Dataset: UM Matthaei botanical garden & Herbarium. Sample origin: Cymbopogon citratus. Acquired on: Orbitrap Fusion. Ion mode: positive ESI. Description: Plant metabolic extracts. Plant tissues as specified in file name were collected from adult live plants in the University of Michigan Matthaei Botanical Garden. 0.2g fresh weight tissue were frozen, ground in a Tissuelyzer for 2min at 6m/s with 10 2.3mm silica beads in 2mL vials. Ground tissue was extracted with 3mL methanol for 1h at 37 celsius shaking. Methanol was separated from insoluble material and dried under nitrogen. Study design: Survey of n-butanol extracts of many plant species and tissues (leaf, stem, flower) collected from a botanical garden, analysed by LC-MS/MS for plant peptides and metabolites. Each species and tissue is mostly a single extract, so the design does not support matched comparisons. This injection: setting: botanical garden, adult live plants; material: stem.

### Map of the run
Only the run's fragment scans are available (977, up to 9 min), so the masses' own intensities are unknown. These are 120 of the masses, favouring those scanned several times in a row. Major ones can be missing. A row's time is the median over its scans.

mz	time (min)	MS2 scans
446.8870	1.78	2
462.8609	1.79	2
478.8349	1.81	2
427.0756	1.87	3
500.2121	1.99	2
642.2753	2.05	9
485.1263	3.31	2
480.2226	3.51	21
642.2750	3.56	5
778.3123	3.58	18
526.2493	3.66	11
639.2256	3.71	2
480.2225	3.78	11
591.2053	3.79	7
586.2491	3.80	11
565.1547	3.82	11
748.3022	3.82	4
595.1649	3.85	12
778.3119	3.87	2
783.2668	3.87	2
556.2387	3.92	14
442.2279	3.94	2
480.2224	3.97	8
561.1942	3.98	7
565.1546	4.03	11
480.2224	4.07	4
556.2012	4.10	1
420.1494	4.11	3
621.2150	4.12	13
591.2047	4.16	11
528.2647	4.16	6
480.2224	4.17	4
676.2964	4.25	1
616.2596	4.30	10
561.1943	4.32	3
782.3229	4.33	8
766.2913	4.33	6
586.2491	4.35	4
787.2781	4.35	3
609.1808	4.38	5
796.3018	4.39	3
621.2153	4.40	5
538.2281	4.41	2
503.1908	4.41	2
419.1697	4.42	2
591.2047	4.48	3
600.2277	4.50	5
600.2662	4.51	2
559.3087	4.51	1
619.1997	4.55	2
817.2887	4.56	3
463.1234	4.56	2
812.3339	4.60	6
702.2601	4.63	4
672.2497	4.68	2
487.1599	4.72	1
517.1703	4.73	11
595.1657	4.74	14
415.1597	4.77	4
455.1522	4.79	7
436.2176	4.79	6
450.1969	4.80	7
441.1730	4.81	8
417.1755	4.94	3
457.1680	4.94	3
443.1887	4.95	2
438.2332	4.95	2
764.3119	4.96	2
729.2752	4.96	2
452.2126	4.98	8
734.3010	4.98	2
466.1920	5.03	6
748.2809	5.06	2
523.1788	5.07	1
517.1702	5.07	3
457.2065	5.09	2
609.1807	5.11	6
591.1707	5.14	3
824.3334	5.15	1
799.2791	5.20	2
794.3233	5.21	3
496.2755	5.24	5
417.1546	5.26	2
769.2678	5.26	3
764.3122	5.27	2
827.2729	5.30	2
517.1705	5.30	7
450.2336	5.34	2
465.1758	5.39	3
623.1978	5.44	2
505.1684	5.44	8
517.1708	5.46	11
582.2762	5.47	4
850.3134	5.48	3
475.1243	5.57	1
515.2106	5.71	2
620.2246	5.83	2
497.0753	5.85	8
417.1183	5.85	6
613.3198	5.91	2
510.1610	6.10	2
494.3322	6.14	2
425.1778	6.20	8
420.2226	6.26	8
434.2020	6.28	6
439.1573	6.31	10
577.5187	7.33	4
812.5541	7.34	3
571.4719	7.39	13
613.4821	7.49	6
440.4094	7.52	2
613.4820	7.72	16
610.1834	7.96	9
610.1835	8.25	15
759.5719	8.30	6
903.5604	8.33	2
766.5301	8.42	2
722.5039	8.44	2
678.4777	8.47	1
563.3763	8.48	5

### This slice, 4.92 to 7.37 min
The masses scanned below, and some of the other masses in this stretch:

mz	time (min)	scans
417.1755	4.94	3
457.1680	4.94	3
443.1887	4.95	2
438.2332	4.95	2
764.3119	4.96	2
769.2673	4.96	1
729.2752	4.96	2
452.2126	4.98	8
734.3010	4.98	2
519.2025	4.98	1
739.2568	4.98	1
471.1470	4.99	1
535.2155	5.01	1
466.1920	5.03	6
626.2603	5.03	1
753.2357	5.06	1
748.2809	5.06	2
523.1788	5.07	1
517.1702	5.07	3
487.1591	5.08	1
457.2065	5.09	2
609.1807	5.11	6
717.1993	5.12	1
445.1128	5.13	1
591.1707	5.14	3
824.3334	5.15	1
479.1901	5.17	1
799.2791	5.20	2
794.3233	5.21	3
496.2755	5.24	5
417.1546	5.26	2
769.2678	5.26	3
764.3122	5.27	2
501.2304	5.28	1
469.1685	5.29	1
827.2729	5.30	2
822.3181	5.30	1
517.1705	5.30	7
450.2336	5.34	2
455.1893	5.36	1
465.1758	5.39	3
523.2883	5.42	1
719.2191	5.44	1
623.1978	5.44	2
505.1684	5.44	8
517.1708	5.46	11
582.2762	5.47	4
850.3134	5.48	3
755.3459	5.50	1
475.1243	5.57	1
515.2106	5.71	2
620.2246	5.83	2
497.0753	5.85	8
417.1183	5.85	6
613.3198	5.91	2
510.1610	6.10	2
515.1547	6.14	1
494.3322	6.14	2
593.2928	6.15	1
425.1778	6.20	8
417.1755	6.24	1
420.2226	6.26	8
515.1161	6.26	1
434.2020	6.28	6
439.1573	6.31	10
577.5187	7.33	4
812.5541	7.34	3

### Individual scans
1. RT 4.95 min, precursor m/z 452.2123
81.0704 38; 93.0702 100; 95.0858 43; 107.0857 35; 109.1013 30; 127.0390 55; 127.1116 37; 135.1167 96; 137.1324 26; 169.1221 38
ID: C19H34NO11+; most likely C19H30O11 as [M+NH4]+. No structure assigned.
Assigned peaks:
  81.0704 C6H9+
  93.0702 C7H9+
  95.0858 C7H11+
  107.0857 C8H11+
  109.1013 C8H13+
  127.0390 C6H7O3+
  127.1116 C8H15O+
  135.1167 C10H15+
  137.1324 C10H17+
  169.1221 C10H17O2+

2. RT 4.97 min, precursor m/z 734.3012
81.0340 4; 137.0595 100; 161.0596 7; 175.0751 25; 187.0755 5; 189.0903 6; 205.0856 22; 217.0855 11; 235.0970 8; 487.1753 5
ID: C36H48NO15+; most likely C36H44O15 as [M+NH4]+. No structure assigned.
Assigned peaks:
  81.0340 C5H5O+
  137.0595 C8H9O2+
  161.0596 C10H9O2+
  175.0751 C11H11O2+
  187.0755 C12H11O2+
  189.0903 C12H13O2+
  205.0856 C12H13O3+
  217.0855 C13H13O3+
  235.0970 C13H15O4+

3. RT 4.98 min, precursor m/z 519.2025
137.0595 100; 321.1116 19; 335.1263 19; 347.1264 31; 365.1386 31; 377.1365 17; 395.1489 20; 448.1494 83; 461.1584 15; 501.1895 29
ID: Composition C30H31O8+; not identified further.
Assigned peaks:
  137.0595 C8H9O2+
  321.1116 C20H17O4+ (C10H14O4 lost)
  347.1264 C22H19O4+ (C8H12O4 lost)
  365.1386 C22H21O5+ (C8H10O3 lost)
  395.1489 C23H23O6+ (C7H8O2 lost)
  461.1584 C27H25O7+ (C3H6O lost)
  501.1895 C30H29O7+ (H2O lost)

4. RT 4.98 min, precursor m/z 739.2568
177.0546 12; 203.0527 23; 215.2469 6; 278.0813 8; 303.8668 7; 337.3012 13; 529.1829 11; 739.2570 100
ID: Comes out with scan 2, and the two masses fit one molecule, C36H44O15, as [M+NH4]+ there and [M+Na]+ here. That would make the ion C36H44NaO15+.
Assigned peaks:
  177.0546 C10H9O3+
  203.0527 C6H12NaO6+
  529.1829 C29H30NaO8+
  739.2570 C36H44NaO15+ precursor

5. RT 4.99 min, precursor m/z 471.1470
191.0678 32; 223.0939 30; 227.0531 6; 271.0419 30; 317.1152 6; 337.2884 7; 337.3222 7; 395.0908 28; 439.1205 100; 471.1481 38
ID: C19H28NaO12+; most likely C19H28O12 as [M+Na]+. No structure assigned.
Assigned peaks:
  191.0678 C9H12NaO3+
  223.0939 C10H16NaO4+
  227.0531 C8H12NaO6+
  271.0419 C9H12NaO8+
  439.1205 C18H24NaO11+ (CH4O lost)
  471.1481 C19H28NaO12+ precursor

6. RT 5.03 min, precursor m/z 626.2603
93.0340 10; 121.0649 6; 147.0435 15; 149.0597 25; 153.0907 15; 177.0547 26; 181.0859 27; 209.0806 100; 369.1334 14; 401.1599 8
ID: Best ion formula, uncertain: C33H40NO11+.
Assigned peaks:
  93.0340 C6H5O+
  121.0649 C8H9O+
  147.0435 C9H7O2+
  149.0597 C9H9O2+
  153.0907 C9H13O2+
  177.0547 C10H9O3+
  181.0859 C10H13O3+
  209.0806 C11H13O4+
  369.1334 C21H21O6+
  401.1599 C22H25O7+

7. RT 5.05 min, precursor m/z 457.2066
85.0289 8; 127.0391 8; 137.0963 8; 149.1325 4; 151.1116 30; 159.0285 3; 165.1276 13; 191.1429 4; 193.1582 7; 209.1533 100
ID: Composition C22H33O10+; not identified further.
Assigned peaks:
  85.0289 C4H5O2+
  127.0391 C6H7O3+
  137.0963 C9H13O+
  149.1325 C11H17+
  151.1116 C10H15O+
  165.1276 C11H17O+
  193.1582 C13H21O+
  209.1533 C13H21O2+

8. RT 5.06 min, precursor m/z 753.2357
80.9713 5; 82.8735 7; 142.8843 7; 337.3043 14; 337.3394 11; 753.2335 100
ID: Best ion formula, uncertain: C36H42NaO16+. This ion alone may not settle the call.

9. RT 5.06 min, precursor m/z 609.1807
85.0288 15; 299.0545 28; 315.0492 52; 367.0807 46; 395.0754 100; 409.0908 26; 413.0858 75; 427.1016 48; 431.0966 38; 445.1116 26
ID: C28H33O15+; most likely C28H32O15 as [M+H]+. No structure assigned.
Assigned peaks:
  85.0288 C4H5O2+
  299.0545 C16H11O6+
  315.0492 C16H11O7+
  367.0807 C20H15O7+
  413.0858 C21H17O9+ (C7H16O6 lost)
  427.1016 C22H19O9+ (C6H14O6 lost)
  431.0966 C21H19O10+ (C7H14O5 lost)
  445.1116 C22H21O10+ (C6H12O5 lost)

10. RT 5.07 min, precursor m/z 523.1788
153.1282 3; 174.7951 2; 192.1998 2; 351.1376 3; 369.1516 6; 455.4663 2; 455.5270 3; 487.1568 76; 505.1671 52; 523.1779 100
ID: Best ion formula, uncertain: C23H32NaO12+.
Assigned peaks:
  369.1516 C16H26NaO8+ (C7H6O4 lost)
  505.1671 C23H30NaO11+ (H2O lost)
  523.1779 C23H32NaO12+ precursor

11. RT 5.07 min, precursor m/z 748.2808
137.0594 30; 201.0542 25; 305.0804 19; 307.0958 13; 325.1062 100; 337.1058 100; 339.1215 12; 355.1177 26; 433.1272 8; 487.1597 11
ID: C36H46NO16+; most likely C36H42O16 as [M+NH4]+. No structure assigned.
Assigned peaks:
  137.0594 C8H9O2+
  201.0542 C12H9O3+
  305.0804 C19H13O4+
  307.0958 C19H15O4+
  325.1062 C19H17O5+
  337.1058 C20H17O5+
  339.1215 C20H19O5+
  355.1177 C20H19O6+
  433.1272 C25H21O7+
  487.1597 C25H27O10+

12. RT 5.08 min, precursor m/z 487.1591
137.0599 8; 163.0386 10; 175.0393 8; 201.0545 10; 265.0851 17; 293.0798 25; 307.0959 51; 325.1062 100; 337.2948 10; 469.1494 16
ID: Composition C25H27O10+; not identified further.
Assigned peaks:
  137.0599 C8H9O2+
  163.0386 C9H7O3+
  175.0393 C10H7O3+
  201.0545 C12H9O3+
  265.0851 C17H13O3+
  293.0798 C18H13O4+ (C7H14O6 lost)
  307.0959 C19H15O4+ (C6H12O6 lost)
  325.1062 C19H17O5+ (C6H10O5 lost)
  469.1494 C25H25O9+ (H2O lost)

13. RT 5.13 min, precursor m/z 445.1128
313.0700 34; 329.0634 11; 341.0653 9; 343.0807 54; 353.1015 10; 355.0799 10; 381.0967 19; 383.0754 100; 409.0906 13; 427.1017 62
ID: C22H21O10+; most likely C22H20O10 as [M+H]+. No structure assigned.
Assigned peaks:
  313.0700 C17H13O6+ (C5H8O4 lost)
  341.0653 C18H13O7+ (C4H8O3 lost)
  343.0807 C18H15O7+ (C4H6O3 lost)
  353.1015 C20H17O6+ (C2H4O4 lost)
  355.0799 C19H15O7+ (C3H6O3 lost)
  381.0967 C21H17O7+ (CH2O2 + H2O lost)
  383.0754 C20H15O8+ (C2H6O2 lost)
  409.0906 C22H17O8+ (2 H2O lost)
  427.1017 C22H19O9+ (H2O lost)

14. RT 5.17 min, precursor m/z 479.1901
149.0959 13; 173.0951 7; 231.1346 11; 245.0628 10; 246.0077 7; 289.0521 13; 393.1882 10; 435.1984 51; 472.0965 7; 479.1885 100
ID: C22H32NaO10+; most likely C22H32O10 as [M+Na]+. No structure assigned. A better scan would help confirm this.
Candidates for C22H32O10 [M+Na]+, with the chance of each:
  12% CC1=CC(=O)CC(C)(C)C1C=CC(C)OC1OC(COC(=O)CC(=O)O)C(O)C(O)C1O (in silico)
  88% none of these
Assigned peaks:
  149.0959 C10H13O+
  231.1346 C13H20NaO2+
  245.0628 C8H14NaO7+
  289.0521 C9H14NaO9+ (C13H18O lost)
  393.1882 C19H30NaO7+ (C3H2O3 lost)
  435.1984 C21H32NaO8+ (CO2 lost)
  479.1885 C22H32NaO10+ precursor

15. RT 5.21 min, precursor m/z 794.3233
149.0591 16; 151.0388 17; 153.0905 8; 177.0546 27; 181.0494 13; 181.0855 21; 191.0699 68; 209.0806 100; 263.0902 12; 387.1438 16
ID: Tentatively COc1cc(C(O)C(CO)Oc2c(OC)cc(C3OC(c4cc(OC)c(O)c(OC)c4)C4COCC34)cc2OC)ccc1OC1OC(CO)C(O)C(O)C1O or a related isomer (C38H48O17, [M+NH4]+). Likely class: Lignan glycosides.
Assigned peaks:
  149.0591 C9H9O2+
  151.0388 C8H7O3+
  153.0905 C9H13O2+
  177.0546 C10H9O3+
  181.0494 C9H9O4+
  181.0855 C10H13O3+
  191.0699 C11H11O3+
  209.0806 C11H13O4+
  387.1438 C21H23O7+

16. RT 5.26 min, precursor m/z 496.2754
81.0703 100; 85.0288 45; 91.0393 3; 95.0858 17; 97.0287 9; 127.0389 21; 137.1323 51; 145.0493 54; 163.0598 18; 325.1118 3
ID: Tentatively Jasminoside N, CC(C)=CCCC(C)=CCOC1OC(COC2OC(CO)C(O)C(O)C2O)C(O)C(O)C1O or a related isomer (C22H38O11, [M+NH4]+).
Candidates for C22H38O11 [M+NH4]+, with the chance of each:
  12% Jasminoside N, CC(C)=CCCC(C)=CCOC1OC(COC2OC(CO)C(O)C(O)C2O)C(O)C(O)C1O
  9% C=CC(C)(CCC=C(C)C)OC1OC(CO)C(OC2OC(CO)C(O)C(O)C2O)C(O)C1O
  6% CC(C)=CCCC(C)=CCOC1OC(CO)C(OC2OC(CO)C(O)C(O)C2O)C(O)C1O
  3% C=CC(C)(CCC=C(C)C)OC1OC(COC2OC(CO)C(O)C(O)C2O)C(O)C(O)C1O (in silico)
  70% none of these
Assigned peaks:
  81.0703 C6H9+
  85.0288 C4H5O2+
  95.0858 C7H11+
  97.0287 C5H5O2+
  127.0389 C6H7O3+
  137.1323 C10H17+
  145.0493 C6H9O4+
  163.0598 C6H11O5+

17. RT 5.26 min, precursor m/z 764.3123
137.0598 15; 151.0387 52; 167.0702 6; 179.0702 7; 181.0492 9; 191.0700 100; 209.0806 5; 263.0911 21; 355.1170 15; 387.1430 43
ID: Tentatively COc1cc(C2OC(c3cc(OC)c(OC(CO)C(O)c4ccc(OC5OC(CO)C(O)C(O)C5O)c(OC)c4)c(OC)c3)C3COCC23)ccc1O or a related isomer (C37H46O16, [M+NH4]+). Likely class: Lignan glycosides.
Assigned peaks:
  137.0598 C8H9O2+
  151.0387 C8H7O3+
  167.0702 C9H11O3+
  179.0702 C10H11O3+
  181.0492 C9H9O4+
  191.0700 C11H11O3+
  209.0806 C11H13O4+
  263.0911 C14H15O5+
  355.1170 C20H19O6+
  387.1430 C21H23O7+

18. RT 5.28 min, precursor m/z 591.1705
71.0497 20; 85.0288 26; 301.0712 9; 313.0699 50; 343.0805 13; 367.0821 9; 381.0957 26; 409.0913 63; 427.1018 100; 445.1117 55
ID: This mass peaks at the same time as that of scan 9, and together they fit one molecule, C28H32O15, as [M+H]+ there and [M+H-H2O]+ here. That would make the ion C28H31O14+.
Assigned peaks:
  71.0497 C4H7O+
  85.0288 C4H5O2+
  301.0712 C16H13O6+
  313.0699 C17H13O6+
  343.0805 C18H15O7+
  381.0957 C21H17O7+
  409.0913 C22H17O8+ (C6H14O6 lost)
  427.1018 C22H19O9+ (C6H12O5 lost)
  445.1117 C22H21O10+ (C6H10O4 lost)

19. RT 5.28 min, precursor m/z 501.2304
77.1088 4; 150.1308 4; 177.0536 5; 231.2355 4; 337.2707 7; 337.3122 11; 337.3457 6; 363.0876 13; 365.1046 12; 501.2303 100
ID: Elutes with scan 16, and the two masses fit one molecule, C22H38O11, as [M+NH4]+ there and [M+Na]+ here. That would make the ion C22H38NaO11+.

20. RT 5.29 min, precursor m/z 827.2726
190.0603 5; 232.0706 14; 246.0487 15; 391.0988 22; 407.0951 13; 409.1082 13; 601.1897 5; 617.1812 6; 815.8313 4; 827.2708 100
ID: C39H48NaO18+; most likely C39H48O18 as [M+Na]+. No structure assigned. A better scan would help confirm this.
Assigned peaks:
  190.0603 C9H11NaO3+•
  232.0706 C11H13NaO4+•
  407.0951 C17H20NaO10+
  409.1082 C26H17O5+
  827.2708 C39H48NaO18+ precursor

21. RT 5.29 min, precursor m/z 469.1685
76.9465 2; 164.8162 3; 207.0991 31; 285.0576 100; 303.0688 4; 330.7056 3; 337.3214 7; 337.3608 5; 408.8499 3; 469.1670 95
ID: Best ion formula, uncertain: C20H30NaO11+.
Assigned peaks:
  207.0991 C10H16NaO3+
  285.0576 C10H14NaO8+ (C10H16O3 lost)
  303.0688 C10H16NaO9+ (C10H14O2 lost)
  469.1670 C20H30NaO11+ precursor

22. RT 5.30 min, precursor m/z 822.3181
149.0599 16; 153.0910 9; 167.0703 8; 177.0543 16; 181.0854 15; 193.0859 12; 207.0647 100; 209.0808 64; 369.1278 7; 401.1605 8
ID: Appears at about the same time as scan 20, and the two masses fit one molecule, C39H48O18, as [M+Na]+ there and [M+NH4]+ here. That would make the ion C39H52NO18+.
Assigned peaks:
  149.0599 C9H9O2+
  153.0910 C9H13O2+
  167.0703 C9H11O3+
  177.0543 C10H9O3+
  181.0854 C10H13O3+
  193.0859 C11H13O3+
  207.0647 C11H11O4+
  209.0808 C11H13O4+
  369.1278 C28H17O+
  401.1605 C22H25O7+

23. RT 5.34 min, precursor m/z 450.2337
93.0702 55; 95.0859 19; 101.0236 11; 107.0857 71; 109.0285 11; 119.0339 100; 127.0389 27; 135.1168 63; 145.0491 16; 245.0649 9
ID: C20H36NO10+; most likely C20H32O10 as [M+NH4]+. No structure assigned.
Assigned peaks:
  93.0702 C7H9+
  95.0859 C7H11+
  101.0236 C4H5O3+
  107.0857 C8H11+
  109.0285 C6H5O2+
  119.0339 C4H7O4+
  127.0389 C6H7O3+
  135.1168 C10H15+
  145.0491 C6H9O4+
  245.0649 C10H13O7+

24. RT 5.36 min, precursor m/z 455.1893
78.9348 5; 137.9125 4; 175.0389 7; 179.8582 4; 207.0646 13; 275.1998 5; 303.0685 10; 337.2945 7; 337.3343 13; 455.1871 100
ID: Comes out with scan 23, and together they fit one molecule, C20H32O10, as [M+NH4]+ there and [M+Na]+ here. The ion is then C20H32NaO10+.

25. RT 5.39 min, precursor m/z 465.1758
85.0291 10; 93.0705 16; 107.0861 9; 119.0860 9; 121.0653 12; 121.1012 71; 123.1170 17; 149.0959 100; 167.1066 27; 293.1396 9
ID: Composition C23H29O10+; not identified further.
Assigned peaks:
  85.0291 C4H5O2+
  93.0705 C7H9+
  107.0861 C8H11+
  119.0860 C9H11+
  121.0653 C8H9O+
  121.1012 C9H13+
  123.1170 C9H15+
  149.0959 C10H13O+
  167.1066 C10H15O2+
  293.1396 C16H21O5+ (C7H8O5 lost)

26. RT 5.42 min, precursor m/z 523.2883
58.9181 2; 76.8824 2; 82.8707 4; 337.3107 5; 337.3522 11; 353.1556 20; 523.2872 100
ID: [M+Na]+ of C26H44O9; best candidate, uncertain: Mupirocin, CC(=CC(=O)OCCCCCCCCC(=O)O)CC1OCC(CC2OC2C(C)C(C)O)C(O)C1O.
Candidates for C26H44O9 [M+Na]+, with the chance of each:
  52% Mupirocin, CC(=CC(=O)OCCCCCCCCC(=O)O)CC1OCC(CC2OC2C(C)C(C)O)C(O)C1O
  3% CC(=CC(=O)OCCCCCCCCC(=O)O)CC1OCC2CC(O)C(C(C)C(C)O)OC2C1O
  45% none of these
Assigned peaks:
  337.3107 C22H41O2+ (C4H3NaO7 lost)
  353.1556 C16H26NaO7+ (C10H18O2 lost)
  523.2872 C26H44NaO9+ precursor

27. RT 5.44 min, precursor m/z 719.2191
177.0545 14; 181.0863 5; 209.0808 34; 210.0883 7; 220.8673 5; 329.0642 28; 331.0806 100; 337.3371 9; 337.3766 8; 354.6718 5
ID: C34H39O17+; most likely C34H38O17 as [M+H]+. No structure assigned.
Assigned peaks:
  177.0545 C10H9O3+
  181.0863 C10H13O3+
  209.0808 C11H13O4+
  329.0642 C17H13O7+
  331.0806 C17H15O7+

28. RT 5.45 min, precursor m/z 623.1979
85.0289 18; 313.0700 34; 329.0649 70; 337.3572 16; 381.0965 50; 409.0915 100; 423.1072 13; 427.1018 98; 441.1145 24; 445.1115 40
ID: C29H35O15+; most likely C29H34O15 as [M+H]+. No structure assigned. Likely class: Flavonoids.
Assigned peaks:
  85.0289 C4H5O2+
  313.0700 C17H13O6+
  329.0649 C17H13O7+
  381.0965 C21H17O7+
  427.1018 C22H19O9+ (C7H16O6 lost)
  445.1115 C22H21O10+ (C7H14O5 lost)

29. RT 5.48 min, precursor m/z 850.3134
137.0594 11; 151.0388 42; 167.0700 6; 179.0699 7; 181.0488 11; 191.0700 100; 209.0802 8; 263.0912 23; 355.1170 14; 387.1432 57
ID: C40H52NO19+; most likely C40H48O19 as [M+NH4]+. No structure assigned. A better scan would help confirm this.
Assigned peaks:
  137.0594 C8H9O2+
  151.0388 C8H7O3+
  167.0700 C9H11O3+
  179.0699 C10H11O3+
  181.0488 C9H9O4+
  191.0700 C11H11O3+
  209.0802 C11H13O4+
  263.0912 C14H15O5+
  355.1170 C20H19O6+
  387.1432 C21H23O7+

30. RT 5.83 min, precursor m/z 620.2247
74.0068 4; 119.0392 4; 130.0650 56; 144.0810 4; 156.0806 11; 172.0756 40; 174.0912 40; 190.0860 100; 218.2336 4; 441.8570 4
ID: Small ions: 156.0806 C11H10N+, 130.0650 C9H8N+. Formula: undetermined. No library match.

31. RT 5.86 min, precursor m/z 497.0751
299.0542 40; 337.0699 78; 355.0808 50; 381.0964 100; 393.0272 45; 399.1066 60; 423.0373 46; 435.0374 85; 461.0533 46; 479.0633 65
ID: C21H21O12S+; most likely C21H20O12S as [M+H]+. No structure assigned. Likely class: Flavonoids.
Assigned peaks:
  337.0699 C19H13O6+
  355.0808 C19H15O7+ (C2H6O5S lost)
  393.0272 C17H13O9S+ (C4H8O3 lost)
  399.1066 C21H19O8+ (H2O4S lost)
  423.0373 C18H15O10S+ (C3H6O2 lost)
  435.0374 C19H15O10S+ (C2H6O2 lost)
  461.0533 C21H17O10S+ (2 H2O lost)
  479.0633 C21H19O11S+ (H2O lost)

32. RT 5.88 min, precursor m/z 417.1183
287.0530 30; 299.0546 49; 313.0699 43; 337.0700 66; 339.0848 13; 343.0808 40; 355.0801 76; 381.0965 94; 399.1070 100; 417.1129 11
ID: C21H21O9+; most likely C21H20O9 as [M+H]+. No structure assigned.
Candidates for C21H20O9 [M+H]+, with the chance of each:
  13% CC1OC(c2c(O)cc(O)c3c(=O)cc(-c4ccc(O)c(O)c4)oc23)CC(O)C1O
  4% CC1OC(c2c(O)cc3oc(-c4ccc(O)c(O)c4)cc(=O)c3c2O)CC(O)C1O
  83% none of these
Assigned peaks:
  299.0546 C16H11O6+ (C5H10O3 lost)
  313.0699 C17H13O6+ (C4H8O3 lost)
  337.0700 C19H13O6+
  343.0808 C18H15O7+ (C3H6O2 lost)
  355.0801 C19H15O7+ (C2H6O2 lost)
  381.0965 C21H17O7+ (2 H2O lost)
  399.1070 C21H19O8+ (H2O lost)

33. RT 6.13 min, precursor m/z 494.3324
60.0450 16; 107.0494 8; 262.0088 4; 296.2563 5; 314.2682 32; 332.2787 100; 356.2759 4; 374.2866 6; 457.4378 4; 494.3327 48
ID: C24H48NO9+; most likely C24H47NO9 as [M+H]+. No structure assigned.
Assigned peaks:
  60.0450 C2H6NO+
  107.0494 C7H7O+
  314.2682 C18H36NO3+ (C6H12O6 lost)
  332.2787 C18H38NO4+ (C6H10O5 lost)
  494.3327 C24H48NO9+ precursor

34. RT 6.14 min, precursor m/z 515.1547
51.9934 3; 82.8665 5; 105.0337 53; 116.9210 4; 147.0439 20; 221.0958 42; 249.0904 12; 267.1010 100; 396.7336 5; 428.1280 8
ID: Composition C26H27O11+; not identified further. A better scan would help confirm this.
Assigned peaks:
  105.0337 C7H5O+
  147.0439 C9H7O2+
  221.0958 C16H13O+
  249.0904 C17H13O2+
  267.1010 C17H15O3+

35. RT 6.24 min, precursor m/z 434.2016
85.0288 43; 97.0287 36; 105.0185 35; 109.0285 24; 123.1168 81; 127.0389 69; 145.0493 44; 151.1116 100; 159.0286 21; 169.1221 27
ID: C19H32NO10+; most likely C19H28O10 as [M+NH4]+. No structure assigned.
Assigned peaks:
  85.0288 C4H5O2+
  97.0287 C5H5O2+
  105.0185 C3H5O4+
  109.0285 C6H5O2+
  123.1168 C9H15+
  127.0389 C6H7O3+
  145.0493 C6H9O4+
  151.1116 C10H15O+
  159.0286 C6H7O5+
  169.1221 C10H17O2+

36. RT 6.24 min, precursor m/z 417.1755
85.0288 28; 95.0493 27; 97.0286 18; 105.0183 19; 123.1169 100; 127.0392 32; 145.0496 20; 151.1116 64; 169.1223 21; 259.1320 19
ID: Comes out with scan 35, and together they fit one molecule, C19H28O10, as [M+NH4]+ there and [M+H]+ here. So this ion is probably C19H29O10+.
Assigned peaks:
  85.0288 C4H5O2+
  95.0493 C6H7O+
  97.0286 C5H5O2+
  105.0183 C3H5O4+
  123.1169 C9H15+
  127.0392 C6H7O3+
  145.0496 C6H9O4+
  151.1116 C10H15O+
  169.1223 C10H17O2+
  259.1320 C16H19O3+

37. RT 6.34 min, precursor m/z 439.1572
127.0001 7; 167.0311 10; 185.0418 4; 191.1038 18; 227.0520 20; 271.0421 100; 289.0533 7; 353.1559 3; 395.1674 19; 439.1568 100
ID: Appears at about the same time as scan 35, and the two masses fit one molecule, C19H28O10, as [M+NH4]+ there and [M+Na]+ here. So this ion is probably C19H28NaO10+.
Candidates for C19H28O10 [M+Na]+, with the chance of each:
  10% CC(C)=CCCC(C)=CC(=O)OC1OC(COC(=O)CC(=O)O)C(O)C(O)C1O (in silico)
  90% none of these
Assigned peaks:
  127.0001 C3H4NaO4+
  167.0311 C6H8NaO4+
  191.1038 C10H16NaO2+
  227.0520 C8H12NaO6+
  271.0421 C9H12NaO8+ (C10H16O2 lost)
  289.0533 C9H14NaO9+ (C10H14O lost)
  395.1674 C18H28NaO8+ (CO2 lost)
  439.1568 C19H28NaO10+ precursor

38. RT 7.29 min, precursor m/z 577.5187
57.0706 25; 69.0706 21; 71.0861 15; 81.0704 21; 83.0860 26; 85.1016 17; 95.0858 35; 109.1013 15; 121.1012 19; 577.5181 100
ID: Composition C37H69O4+; not identified further.
Assigned peaks:
  57.0706 C4H9+
  69.0706 C5H9+
  71.0861 C5H11+
  81.0704 C6H9+
  83.0860 C6H11+
  85.1016 C6H13+
  95.0858 C7H11+
  109.1013 C8H13+
  121.1012 C9H13+
  577.5181 C37H69O4+ precursor

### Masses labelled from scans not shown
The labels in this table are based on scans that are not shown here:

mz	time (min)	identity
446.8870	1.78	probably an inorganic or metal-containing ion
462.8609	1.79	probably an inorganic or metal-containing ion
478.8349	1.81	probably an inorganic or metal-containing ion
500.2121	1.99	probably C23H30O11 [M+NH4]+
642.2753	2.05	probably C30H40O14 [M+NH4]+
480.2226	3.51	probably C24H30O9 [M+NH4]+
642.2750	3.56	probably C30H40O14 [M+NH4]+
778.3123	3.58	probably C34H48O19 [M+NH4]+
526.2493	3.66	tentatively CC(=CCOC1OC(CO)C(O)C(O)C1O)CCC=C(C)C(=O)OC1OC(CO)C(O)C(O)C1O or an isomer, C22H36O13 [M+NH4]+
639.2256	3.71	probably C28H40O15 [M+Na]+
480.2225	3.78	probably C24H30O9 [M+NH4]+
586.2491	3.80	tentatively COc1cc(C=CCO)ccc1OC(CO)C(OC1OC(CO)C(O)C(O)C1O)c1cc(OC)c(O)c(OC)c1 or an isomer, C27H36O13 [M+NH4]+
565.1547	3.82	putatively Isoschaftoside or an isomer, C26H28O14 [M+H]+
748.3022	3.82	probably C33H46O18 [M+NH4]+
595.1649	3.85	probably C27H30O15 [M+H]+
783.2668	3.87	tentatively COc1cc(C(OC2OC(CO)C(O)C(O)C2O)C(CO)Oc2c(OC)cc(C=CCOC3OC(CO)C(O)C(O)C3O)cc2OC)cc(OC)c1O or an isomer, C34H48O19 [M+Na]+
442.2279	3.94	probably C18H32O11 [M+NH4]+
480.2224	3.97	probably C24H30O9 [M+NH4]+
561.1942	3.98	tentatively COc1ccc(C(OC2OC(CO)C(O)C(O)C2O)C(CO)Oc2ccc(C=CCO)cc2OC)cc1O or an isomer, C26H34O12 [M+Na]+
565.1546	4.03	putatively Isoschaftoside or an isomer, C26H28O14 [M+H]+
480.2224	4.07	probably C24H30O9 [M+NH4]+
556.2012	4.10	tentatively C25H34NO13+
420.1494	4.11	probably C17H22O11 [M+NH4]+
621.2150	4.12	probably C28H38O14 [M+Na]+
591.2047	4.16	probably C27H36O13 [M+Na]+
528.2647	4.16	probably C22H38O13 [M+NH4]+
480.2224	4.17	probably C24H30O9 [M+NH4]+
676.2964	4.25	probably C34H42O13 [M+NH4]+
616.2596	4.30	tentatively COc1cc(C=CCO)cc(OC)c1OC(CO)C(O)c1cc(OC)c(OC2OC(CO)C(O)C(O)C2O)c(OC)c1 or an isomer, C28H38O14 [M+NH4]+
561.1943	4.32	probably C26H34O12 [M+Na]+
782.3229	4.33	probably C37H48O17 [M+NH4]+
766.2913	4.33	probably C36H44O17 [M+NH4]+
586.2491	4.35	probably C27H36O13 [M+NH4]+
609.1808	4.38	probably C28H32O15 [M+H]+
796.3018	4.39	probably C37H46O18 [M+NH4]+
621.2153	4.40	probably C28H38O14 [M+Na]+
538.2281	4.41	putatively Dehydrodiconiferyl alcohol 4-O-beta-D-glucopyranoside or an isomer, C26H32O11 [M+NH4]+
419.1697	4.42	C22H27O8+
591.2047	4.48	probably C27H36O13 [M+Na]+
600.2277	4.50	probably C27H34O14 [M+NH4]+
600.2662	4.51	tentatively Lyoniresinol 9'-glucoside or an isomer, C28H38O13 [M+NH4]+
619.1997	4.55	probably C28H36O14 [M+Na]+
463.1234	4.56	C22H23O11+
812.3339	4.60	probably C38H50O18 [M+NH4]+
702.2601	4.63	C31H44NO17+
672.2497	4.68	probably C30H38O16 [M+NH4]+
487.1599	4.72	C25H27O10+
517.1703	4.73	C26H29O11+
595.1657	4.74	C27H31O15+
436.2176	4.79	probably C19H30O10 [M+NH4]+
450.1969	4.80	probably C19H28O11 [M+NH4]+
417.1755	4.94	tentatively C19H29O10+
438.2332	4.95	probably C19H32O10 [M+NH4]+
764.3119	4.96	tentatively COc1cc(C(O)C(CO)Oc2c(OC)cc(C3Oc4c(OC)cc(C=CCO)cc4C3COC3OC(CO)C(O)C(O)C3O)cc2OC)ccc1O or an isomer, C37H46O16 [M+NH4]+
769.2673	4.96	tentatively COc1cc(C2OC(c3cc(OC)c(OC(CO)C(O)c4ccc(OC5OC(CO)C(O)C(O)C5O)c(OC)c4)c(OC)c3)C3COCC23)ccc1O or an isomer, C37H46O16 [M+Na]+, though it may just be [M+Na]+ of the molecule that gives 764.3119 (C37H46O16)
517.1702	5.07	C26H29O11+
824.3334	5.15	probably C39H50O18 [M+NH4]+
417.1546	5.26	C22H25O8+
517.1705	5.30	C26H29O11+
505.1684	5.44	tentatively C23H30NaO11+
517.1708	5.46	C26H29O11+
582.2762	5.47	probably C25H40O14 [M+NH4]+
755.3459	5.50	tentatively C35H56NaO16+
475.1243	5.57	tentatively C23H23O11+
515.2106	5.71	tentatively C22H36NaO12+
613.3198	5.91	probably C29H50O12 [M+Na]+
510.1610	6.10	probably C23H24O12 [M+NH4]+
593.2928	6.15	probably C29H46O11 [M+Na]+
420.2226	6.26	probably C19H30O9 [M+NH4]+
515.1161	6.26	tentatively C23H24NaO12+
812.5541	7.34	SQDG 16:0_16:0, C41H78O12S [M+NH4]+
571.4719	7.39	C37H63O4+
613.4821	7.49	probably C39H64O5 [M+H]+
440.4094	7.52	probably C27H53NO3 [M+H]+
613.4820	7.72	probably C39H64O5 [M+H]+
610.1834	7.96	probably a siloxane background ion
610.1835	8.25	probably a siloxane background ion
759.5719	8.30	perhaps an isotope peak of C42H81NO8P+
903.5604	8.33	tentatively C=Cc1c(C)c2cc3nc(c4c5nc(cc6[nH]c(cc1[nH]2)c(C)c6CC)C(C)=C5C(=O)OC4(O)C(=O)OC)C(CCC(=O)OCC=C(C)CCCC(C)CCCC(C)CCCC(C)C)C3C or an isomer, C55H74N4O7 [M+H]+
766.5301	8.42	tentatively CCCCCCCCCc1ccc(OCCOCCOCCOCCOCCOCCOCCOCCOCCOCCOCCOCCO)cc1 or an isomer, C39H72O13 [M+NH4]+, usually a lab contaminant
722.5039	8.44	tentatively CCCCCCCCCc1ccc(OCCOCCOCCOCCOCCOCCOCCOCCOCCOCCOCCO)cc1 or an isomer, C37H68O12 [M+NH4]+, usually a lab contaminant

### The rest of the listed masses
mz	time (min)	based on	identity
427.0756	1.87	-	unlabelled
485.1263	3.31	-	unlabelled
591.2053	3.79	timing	probably [M+Na]+ of the molecule that gives 586.2491 (C27H36O13)
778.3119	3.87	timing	probably [M+NH4]+ of the molecule that gives 783.2668 (C34H48O19)
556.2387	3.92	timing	probably [M+NH4]+ of the molecule that gives 561.1942 (C26H34O12)
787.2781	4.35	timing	probably [M+Na]+ of the molecule that gives 782.3229 (C37H48O17)
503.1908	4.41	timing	probably [M+H-H2O]+ of the molecule that gives 538.2281 (C26H32O11)
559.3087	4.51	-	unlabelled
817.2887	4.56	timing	probably [M+Na]+ of the molecule that gives 812.3339 (C38H50O18)
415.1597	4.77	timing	probably [M+H-H2O]+ of the molecule that gives 450.1969 (C19H28O11)
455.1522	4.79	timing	probably [M+Na]+ of the molecule that gives 450.1969 (C19H28O11)
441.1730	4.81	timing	probably [M+Na]+ of the molecule that gives 436.2176 (C19H30O10)
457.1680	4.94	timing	probably [M+Na]+ of the molecule that gives 452.2126 (C19H30O11)
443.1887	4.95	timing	probably [M+Na]+ of the molecule that gives 438.2332 (C19H32O10)
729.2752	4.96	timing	probably [M+H-H2O]+ of the molecule that gives 764.3119 (C37H46O16)
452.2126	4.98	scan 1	probably C19H30O11 [M+NH4]+
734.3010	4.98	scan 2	probably C36H44O15 [M+NH4]+
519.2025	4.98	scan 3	C30H31O8+
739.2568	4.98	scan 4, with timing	probably [M+Na]+ of the molecule that gives 734.3010 (C36H44O15)
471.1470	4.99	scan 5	probably C19H28O12 [M+Na]+
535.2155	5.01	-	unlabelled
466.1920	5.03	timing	probably [M+NH4]+ of the molecule that gives 471.1470 (C19H28O12)
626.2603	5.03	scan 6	tentatively C33H40NO11+
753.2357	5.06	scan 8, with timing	probably [M+Na]+ of the molecule that gives 748.2809 (C36H42O16)
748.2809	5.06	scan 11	probably C36H42O16 [M+NH4]+
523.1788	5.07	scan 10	tentatively C23H32NaO12+
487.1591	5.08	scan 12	C25H27O10+
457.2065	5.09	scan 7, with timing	probably [M+H]+ of the molecule that gives 479.1901 (C22H32O10)
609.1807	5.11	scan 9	probably C28H32O15 [M+H]+
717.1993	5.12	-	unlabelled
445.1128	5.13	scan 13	probably C22H20O10 [M+H]+
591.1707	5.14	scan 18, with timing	probably [M+H-H2O]+ of the molecule that gives 609.1807 (C28H32O15)
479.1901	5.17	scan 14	probably C22H32O10 [M+Na]+
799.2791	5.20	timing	probably [M+Na]+ of the molecule that gives 794.3233 (C38H48O17)
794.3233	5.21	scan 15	tentatively COc1cc(C(O)C(CO)Oc2c(OC)cc(C3OC(c4cc(OC)c(O)c(OC)c4)C4COCC34)cc2OC)ccc1OC1OC(CO)C(O)C(O)C1O or an isomer, C38H48O17 [M+NH4]+
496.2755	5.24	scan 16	tentatively Jasminoside N or an isomer, C22H38O11 [M+NH4]+
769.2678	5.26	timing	probably [M+Na]+ of the molecule that gives 764.3122 (C37H46O16)
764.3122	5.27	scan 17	tentatively COc1cc(C2OC(c3cc(OC)c(OC(CO)C(O)c4ccc(OC5OC(CO)C(O)C(O)C5O)c(OC)c4)c(OC)c3)C3COCC23)ccc1O or an isomer, C37H46O16 [M+NH4]+
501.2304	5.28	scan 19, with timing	probably [M+Na]+ of the molecule that gives 496.2755 (tentatively Jasminoside N or an isomer)
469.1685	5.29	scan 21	tentatively C20H30NaO11+
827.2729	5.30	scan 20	probably C39H48O18 [M+Na]+
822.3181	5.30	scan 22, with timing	probably [M+NH4]+ of the molecule that gives 827.2729 (C39H48O18)
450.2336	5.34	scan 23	probably C20H32O10 [M+NH4]+
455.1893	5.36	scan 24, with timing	probably [M+Na]+ of the molecule that gives 450.2336 (C20H32O10)
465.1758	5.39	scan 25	C23H29O10+
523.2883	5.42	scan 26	tentatively Mupirocin, C26H44O9 [M+Na]+
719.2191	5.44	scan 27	probably C34H38O17 [M+H]+
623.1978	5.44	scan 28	probably C29H34O15 [M+H]+
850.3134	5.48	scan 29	probably C40H48O19 [M+NH4]+
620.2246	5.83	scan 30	unlabelled
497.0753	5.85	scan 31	probably C21H20O12S [M+H]+
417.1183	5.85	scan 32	probably C21H20O9 [M+H]+
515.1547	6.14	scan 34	probably C26H27O11+
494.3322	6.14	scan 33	probably C24H47NO9 [M+H]+
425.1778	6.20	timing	probably [M+Na]+ of the molecule that gives 420.2226 (C19H30O9)
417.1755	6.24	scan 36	probably C19H28O10 [M+H]+
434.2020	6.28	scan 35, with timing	probably [M+NH4]+ of the molecule that gives 417.1755 (C19H28O10)
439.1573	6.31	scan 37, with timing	probably [M+Na]+ of the molecule that gives 417.1755 (C19H28O10)
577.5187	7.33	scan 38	C37H69O4+
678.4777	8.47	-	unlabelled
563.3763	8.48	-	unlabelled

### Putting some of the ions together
- At 3.80 min, 2 masses probably come from one molecule, tentatively COc1cc(C=CCO)ccc1OC(CO)C(OC1OC(CO)C(O)C(O)C1O)c1cc(OC)c(O)c(OC)c1 or an isomer (C27H36O13): 586.2491 [M+NH4]+ and 591.2053 [M+Na]+.
- At 3.87 min, 2 masses probably come from one molecule, tentatively COc1cc(C(OC2OC(CO)C(O)C(O)C2O)C(CO)Oc2c(OC)cc(C=CCOC3OC(CO)C(O)C(O)C3O)cc2OC)cc(OC)c1O or an isomer (C34H48O19): 783.2668 [M+Na]+ and 778.3119 [M+NH4]+.
- At 3.98 min, 2 masses probably come from one molecule, tentatively COc1ccc(C(OC2OC(CO)C(O)C(O)C2O)C(CO)Oc2ccc(C=CCO)cc2OC)cc1O or an isomer (C26H34O12): 561.1942 [M+Na]+ and 556.2387 [M+NH4]+.
- At 4.33 min, 2 masses probably come from one molecule, C37H48O17: 782.3229 [M+NH4]+ and 787.2781 [M+Na]+.
- At 4.41 min, 2 masses probably come from one molecule, putatively Dehydrodiconiferyl alcohol 4-O-beta-D-glucopyranoside or an isomer (C26H32O11): 538.2281 [M+NH4]+ and 503.1908 [M+H-H2O]+.
- At 4.60 min, 2 masses probably come from one molecule, C38H50O18: 812.3339 [M+NH4]+ and 817.2887 [M+Na]+.
- At 4.79 min, 2 masses probably come from one molecule, C19H30O10: 436.2176 [M+NH4]+ and 441.1730 [M+Na]+.
- At 4.80 min, 3 masses probably come from one molecule, C19H28O11: 450.1969 [M+NH4]+, 455.1522 [M+Na]+ and 415.1597 [M+H-H2O]+.
- At 4.95 min, 2 masses probably come from one molecule, C19H32O10: 438.2332 [M+NH4]+ and 443.1887 [M+Na]+.
- At 4.96 min, 2 masses probably come from one molecule, tentatively COc1cc(C(O)C(CO)Oc2c(OC)cc(C3Oc4c(OC)cc(C=CCO)cc4C3COC3OC(CO)C(O)C(O)C3O)cc2OC)ccc1O or an isomer (C37H46O16): 764.3119 [M+NH4]+ and 729.2752 [M+H-H2O]+.
- At 4.98 min, 2 masses probably come from one molecule, C19H30O11: 452.2126 [M+NH4]+ and 457.1680 [M+Na]+.
- At 4.98 min, 2 masses probably come from one molecule, C36H44O15: 734.3010 [M+NH4]+ and 739.2568 [M+Na]+.
- At 4.99 min, 2 masses probably come from one molecule, C19H28O12: 471.1470 [M+Na]+ and 466.1920 [M+NH4]+.
- At 5.06 min, 2 masses probably come from one molecule, C36H42O16: 748.2809 [M+NH4]+ and 753.2357 [M+Na]+.
- At 5.11 min, 2 masses probably come from one molecule, C28H32O15: 609.1807 [M+H]+ and 591.1707 [M+H-H2O]+.
- At 5.17 min, 2 masses probably come from one molecule, C22H32O10: 479.1901 [M+Na]+ and 457.2065 [M+H]+.
- At 5.21 min, 2 masses probably come from one molecule, tentatively COc1cc(C(O)C(CO)Oc2c(OC)cc(C3OC(c4cc(OC)c(O)c(OC)c4)C4COCC34)cc2OC)ccc1OC1OC(CO)C(O)C(O)C1O or an isomer (C38H48O17): 794.3233 [M+NH4]+ and 799.2791 [M+Na]+.
- At 5.24 min, 2 masses probably come from one molecule, tentatively Jasminoside N or an isomer (C22H38O11): 496.2755 [M+NH4]+ and 501.2304 [M+Na]+.
- At 5.27 min, 2 masses probably come from one molecule, tentatively COc1cc(C2OC(c3cc(OC)c(OC(CO)C(O)c4ccc(OC5OC(CO)C(O)C(O)C5O)c(OC)c4)c(OC)c3)C3COCC23)ccc1O or an isomer (C37H46O16): 764.3122 [M+NH4]+ and 769.2678 [M+Na]+.
- At 5.30 min, 2 masses probably come from one molecule, C39H48O18: 827.2729 [M+Na]+ and 822.3181 [M+NH4]+.
- At 5.34 min, 2 masses probably come from one molecule, C20H32O10: 450.2336 [M+NH4]+ and 455.1893 [M+Na]+.
- At 6.24 min, 3 masses probably come from one molecule, C19H28O10: 417.1755 [M+H]+, 439.1573 [M+Na]+ and 434.2020 [M+NH4]+.
- At 6.26 min, 2 masses probably come from one molecule, C19H30O9: 420.2226 [M+NH4]+ and 425.1778 [M+Na]+.